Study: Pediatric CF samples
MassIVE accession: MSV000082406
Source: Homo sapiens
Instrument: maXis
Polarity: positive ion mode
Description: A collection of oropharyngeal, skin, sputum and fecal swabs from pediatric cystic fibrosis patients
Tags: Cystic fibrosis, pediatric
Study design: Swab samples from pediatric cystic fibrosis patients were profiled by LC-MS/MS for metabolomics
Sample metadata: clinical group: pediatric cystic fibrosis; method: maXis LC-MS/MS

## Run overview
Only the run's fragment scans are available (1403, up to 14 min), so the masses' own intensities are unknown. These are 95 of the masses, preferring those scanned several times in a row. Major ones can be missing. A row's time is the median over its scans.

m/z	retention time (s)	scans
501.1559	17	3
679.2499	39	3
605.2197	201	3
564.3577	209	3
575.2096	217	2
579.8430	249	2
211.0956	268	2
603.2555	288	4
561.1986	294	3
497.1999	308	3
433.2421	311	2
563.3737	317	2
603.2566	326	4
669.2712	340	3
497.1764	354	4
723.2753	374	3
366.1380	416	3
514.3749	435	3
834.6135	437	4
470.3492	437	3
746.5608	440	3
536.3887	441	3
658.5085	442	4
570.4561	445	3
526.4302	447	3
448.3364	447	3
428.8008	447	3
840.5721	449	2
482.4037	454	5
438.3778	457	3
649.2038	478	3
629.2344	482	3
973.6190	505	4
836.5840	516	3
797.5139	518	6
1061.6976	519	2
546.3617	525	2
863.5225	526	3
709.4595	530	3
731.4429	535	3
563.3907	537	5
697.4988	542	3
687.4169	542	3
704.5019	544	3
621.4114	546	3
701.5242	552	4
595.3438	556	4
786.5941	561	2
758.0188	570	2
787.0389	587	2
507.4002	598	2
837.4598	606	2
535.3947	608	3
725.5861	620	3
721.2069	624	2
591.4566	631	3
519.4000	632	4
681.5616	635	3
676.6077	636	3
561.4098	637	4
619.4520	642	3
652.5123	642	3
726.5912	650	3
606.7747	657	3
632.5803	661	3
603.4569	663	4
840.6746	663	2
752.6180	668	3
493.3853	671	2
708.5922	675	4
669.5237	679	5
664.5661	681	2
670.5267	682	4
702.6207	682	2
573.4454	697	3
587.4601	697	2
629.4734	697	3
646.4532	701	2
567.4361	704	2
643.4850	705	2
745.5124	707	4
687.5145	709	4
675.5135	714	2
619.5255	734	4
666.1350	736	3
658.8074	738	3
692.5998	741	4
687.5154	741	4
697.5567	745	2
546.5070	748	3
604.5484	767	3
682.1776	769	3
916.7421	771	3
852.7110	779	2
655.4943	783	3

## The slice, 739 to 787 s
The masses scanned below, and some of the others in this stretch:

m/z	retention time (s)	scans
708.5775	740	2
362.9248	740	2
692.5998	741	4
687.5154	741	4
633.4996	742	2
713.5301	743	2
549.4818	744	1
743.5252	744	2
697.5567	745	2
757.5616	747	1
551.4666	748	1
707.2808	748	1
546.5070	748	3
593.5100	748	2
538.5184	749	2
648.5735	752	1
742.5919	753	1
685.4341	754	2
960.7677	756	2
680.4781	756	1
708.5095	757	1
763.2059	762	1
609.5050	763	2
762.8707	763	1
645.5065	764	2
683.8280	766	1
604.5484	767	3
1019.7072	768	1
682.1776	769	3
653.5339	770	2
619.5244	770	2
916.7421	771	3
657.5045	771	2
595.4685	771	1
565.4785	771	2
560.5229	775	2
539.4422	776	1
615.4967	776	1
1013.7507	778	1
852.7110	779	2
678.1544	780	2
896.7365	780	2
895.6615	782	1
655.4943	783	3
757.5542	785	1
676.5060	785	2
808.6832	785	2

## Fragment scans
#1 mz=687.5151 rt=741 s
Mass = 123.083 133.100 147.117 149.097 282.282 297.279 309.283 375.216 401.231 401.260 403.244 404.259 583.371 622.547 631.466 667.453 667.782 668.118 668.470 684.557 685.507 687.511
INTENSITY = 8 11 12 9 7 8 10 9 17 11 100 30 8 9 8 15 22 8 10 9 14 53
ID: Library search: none. No formula scored well. Fragments with one fitting formula: 147.117 C11H15+, 133.100 C10H13+.

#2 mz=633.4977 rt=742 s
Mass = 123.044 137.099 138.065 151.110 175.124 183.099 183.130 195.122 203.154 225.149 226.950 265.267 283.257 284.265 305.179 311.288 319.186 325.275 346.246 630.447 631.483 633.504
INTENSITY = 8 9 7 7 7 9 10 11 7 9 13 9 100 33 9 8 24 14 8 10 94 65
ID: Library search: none. No formula scored well. Fragments with one fitting formula: 138.065 C6H8N3O+, 123.044 C7H7O2+.

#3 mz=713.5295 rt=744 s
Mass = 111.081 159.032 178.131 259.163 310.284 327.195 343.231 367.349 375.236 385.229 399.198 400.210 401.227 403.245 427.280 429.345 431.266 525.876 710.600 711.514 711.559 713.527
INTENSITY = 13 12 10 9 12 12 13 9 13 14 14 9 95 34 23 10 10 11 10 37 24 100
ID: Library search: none. No formula scored well. Fragments with one fitting formula: 111.081 C7H11O+.

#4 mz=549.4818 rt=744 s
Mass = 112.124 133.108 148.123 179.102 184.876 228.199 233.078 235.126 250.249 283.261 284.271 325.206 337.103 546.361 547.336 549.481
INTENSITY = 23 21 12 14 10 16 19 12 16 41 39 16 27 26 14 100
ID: Best ion formula, uncertain: C33H66NaO4+. This ion alone may not settle the call.

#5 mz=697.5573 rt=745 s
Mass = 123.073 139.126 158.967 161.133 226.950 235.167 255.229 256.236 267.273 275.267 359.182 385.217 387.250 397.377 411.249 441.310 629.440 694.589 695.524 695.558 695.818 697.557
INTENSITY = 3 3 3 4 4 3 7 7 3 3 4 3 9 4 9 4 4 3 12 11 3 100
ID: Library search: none. No formula scored well. Fragments with one fitting formula: 161.133 C12H17+.

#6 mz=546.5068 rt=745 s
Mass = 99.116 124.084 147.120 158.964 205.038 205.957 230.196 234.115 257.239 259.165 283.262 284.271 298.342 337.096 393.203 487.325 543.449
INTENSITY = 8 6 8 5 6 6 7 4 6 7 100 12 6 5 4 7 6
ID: C32H68NO5+; most likely C32H64O5 as [M+NH4]+. No structure assigned. Likely class: Fatty Acyls. This scan alone may not settle the call.
Ranked candidates for C32H64O5 [M+NH4]+: 2-[2-(2-decoxyethoxy)ethoxy]ethyl hexadecanoate, CCCCCCCCCCCCCCCC(=O)OCCOCCOCCOCCCCCCCCCC: 0.38 | not listed: 0.62
Fragment ions: m/z 99.116 C7H15+ | m/z 283.262 C18H35O2+

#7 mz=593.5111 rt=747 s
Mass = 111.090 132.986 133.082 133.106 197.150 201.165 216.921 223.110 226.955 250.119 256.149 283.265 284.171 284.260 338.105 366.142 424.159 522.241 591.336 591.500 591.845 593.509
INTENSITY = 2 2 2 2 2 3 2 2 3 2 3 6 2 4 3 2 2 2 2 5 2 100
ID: Best ion formula, uncertain: C35H70NaO5+. This ion alone may not settle the call.

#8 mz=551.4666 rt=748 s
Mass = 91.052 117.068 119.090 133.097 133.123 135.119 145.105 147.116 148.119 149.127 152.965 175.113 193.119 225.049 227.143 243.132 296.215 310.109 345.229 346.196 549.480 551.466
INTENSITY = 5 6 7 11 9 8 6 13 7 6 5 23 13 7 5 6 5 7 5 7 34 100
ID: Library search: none. No formula scored well. Fragments with one fitting formula: 149.127 C6H17N2O2+, 147.116 C11H15+.

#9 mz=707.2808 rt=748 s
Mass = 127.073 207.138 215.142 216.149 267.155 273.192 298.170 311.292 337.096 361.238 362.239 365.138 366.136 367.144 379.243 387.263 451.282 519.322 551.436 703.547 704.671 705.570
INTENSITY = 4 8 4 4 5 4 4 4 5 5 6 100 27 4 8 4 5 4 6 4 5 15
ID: Best ion formula, uncertain: C40H44NaO10+.
Fragment ions: m/z 207.138 C13H19O2+ | m/z 215.142 C15H19O+ | m/z 267.155 C13H24NaO4+ | m/z 361.238 C22H33O4+ | m/z 365.138 C22H21O5+ | m/z 387.263 C26H36NaO+

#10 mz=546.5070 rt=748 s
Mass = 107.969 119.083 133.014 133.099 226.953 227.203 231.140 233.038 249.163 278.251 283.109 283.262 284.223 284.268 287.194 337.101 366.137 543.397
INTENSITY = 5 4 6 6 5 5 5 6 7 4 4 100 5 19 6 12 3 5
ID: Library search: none. Ranked ion formulas (unconfirmed): C32H68NO5+ 0.10.

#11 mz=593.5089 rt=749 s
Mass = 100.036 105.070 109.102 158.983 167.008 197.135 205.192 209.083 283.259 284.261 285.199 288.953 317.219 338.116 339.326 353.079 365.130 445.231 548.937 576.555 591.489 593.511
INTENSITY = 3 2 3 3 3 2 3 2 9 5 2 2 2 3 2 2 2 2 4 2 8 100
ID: Best ion formula, uncertain: C35H70NaO5+. This ion alone may not settle the call.

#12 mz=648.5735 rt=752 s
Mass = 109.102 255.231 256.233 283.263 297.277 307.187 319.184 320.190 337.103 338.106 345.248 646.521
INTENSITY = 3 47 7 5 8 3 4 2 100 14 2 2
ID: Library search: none. Ranked ion formulas (unconfirmed): C41H78NO2S+ 0.60. If C41H78NO2S+: fragments: 297.277 C19H37O2+, 283.263 C18H35O2+, 255.231 C16H31O2+.

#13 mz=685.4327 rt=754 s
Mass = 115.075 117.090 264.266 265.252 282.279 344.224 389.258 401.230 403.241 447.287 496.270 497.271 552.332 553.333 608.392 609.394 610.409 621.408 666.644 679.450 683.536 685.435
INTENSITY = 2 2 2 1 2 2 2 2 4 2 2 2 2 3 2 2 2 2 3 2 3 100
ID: Composition C42H63NaO4P+; not identified further. This ion alone may not settle the call.

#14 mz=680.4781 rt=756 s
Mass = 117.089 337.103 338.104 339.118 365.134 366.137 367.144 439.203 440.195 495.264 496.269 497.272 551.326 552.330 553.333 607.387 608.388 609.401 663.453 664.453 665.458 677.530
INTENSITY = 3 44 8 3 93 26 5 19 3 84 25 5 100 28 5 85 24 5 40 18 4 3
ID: Likely Tris(2,4-di-tert-butylphenyl)phosphate, CC(C)(C)c1ccc(OP(=O)(Oc2ccc(C(C)(C)C)cc2C(C)(C)C)Oc2ccc(C(C)(C)C)cc2C(C)(C)C)c(C(C)(C)C)c1 (C42H63O4P, [M+NH4]+). This scan alone may not settle the call.
Ranked candidates for C42H63O4P [M+NH4]+: Tris(2,4-di-tert-butylphenyl)phosphate, CC(C)(C)c1ccc(OP(=O)(Oc2ccc(C(C)(C)C)cc2C(C)(C)C)Oc2ccc(C(C)(C)C)cc2C(C)(C)C)c(C(C)(C)C)c1: 0.75 | not listed: 0.25
Fragment ions: m/z 367.144 C22H24O3P+ | m/z 439.203 C26H32O4P+ | m/z 495.264 C30H40O4P+ (C12H27N lost) | m/z 551.326 C34H48O4P+ (C8H19N lost) | m/z 607.387 C38H56O4P+ (C4H11N lost) | m/z 663.453 C42H64O4P+ (NH3 lost)

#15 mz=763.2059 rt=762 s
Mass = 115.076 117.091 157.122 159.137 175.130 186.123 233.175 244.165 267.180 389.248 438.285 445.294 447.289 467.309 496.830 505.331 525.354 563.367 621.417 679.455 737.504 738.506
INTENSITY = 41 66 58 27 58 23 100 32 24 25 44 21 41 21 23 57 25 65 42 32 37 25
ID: Tentatively CC(=O)OCC1OC(Oc2c(-c3ccc(O)cc3)oc3cc(OC4OC(CO)C(O)C(O)C4O)cc(O)c3c2=O)C(OC2OC(C)C(O)C(O)C2O)C(O)C1O or a related isomer (C35H42O21, [M+H-2H2O]+). Some main peaks are unassigned, so the spectrum may be mixed.

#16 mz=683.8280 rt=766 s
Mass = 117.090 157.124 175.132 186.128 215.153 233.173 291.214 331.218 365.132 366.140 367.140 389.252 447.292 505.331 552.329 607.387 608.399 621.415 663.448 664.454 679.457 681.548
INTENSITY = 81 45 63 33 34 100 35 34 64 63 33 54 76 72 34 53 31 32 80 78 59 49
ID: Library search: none. No formula scored well.

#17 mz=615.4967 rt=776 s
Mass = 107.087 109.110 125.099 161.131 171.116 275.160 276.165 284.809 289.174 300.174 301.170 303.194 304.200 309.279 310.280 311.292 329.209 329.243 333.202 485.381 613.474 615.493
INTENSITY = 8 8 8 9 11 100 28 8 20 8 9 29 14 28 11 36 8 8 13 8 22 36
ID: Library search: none. No formula scored well. Fragments with one fitting formula: 171.116 C13H15+.

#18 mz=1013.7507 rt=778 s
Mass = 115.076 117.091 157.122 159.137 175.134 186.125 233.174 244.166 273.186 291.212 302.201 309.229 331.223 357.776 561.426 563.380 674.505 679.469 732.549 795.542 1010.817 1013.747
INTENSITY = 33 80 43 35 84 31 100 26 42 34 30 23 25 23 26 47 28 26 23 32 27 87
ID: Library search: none. No formula scored well. Fragments with one fitting formula: 157.122 C9H17O2+, 117.091 C6H13O2+.

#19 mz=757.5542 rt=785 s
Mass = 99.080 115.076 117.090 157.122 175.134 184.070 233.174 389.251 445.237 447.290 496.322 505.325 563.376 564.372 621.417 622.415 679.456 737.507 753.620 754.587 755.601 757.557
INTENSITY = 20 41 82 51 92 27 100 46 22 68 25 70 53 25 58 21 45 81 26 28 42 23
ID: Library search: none. No formula scored well. Fragments with one fitting formula: 157.122 C9H17O2+, 115.076 C6H11O2+, 99.080 C6H11O+.

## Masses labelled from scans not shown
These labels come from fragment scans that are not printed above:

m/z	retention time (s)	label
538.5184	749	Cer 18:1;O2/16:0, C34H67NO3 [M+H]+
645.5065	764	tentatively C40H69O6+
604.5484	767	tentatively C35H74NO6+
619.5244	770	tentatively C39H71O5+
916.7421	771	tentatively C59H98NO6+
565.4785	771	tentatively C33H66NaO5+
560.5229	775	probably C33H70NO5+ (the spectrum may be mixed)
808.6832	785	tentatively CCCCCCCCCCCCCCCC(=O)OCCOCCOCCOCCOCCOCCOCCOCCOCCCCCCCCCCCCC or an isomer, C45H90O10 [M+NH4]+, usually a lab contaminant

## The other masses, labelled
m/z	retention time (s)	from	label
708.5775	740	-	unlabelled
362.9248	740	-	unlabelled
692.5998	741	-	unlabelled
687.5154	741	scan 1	unlabelled
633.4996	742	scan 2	unlabelled
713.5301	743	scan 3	unlabelled
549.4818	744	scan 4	tentatively C33H66NaO4+
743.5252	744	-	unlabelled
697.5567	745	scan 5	unlabelled
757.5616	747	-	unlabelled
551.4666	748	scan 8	unlabelled
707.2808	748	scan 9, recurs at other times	tentatively C40H44NaO10+ (perhaps background, or a peak's tail)
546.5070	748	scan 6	probably C32H64O5 [M+NH4]+
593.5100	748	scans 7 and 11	tentatively C35H70NaO5+
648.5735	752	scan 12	unlabelled
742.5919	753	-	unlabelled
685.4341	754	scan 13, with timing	probably [M+Na]+ of the molecule that gives 680.4781 (likely Tris(2,4-di-tert-butylphenyl)phosphate), usually a lab contaminant
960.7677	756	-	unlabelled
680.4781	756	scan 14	likely Tris(2,4-di-tert-butylphenyl)phosphate, C42H63O4P [M+NH4]+, usually a lab contaminant
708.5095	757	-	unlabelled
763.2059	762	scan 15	tentatively CC(=O)OCC1OC(Oc2c(-c3ccc(O)cc3)oc3cc(OC4OC(CO)C(O)C(O)C4O)cc(O)c3c2=O)C(OC2OC(C)C(O)C(O)C2O)C(O)C1O or an isomer, C35H42O21 [M+H-2H2O]+ (the spectrum may be mixed)
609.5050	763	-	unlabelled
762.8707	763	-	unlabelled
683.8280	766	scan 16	unlabelled
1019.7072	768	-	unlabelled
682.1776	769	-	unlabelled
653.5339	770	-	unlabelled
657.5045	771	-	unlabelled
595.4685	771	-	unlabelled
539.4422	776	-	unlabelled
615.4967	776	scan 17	unlabelled
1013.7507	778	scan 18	unlabelled
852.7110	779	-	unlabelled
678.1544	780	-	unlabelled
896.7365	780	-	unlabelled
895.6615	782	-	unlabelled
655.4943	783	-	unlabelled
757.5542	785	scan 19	unlabelled
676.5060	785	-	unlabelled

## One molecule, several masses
- At 756 s, 2 masses probably come from one molecule, likely Tris(2,4-di-tert-butylphenyl)phosphate (C42H63O4P), usually a lab contaminant: 680.4781 [M+NH4]+ and 685.4341 [M+Na]+.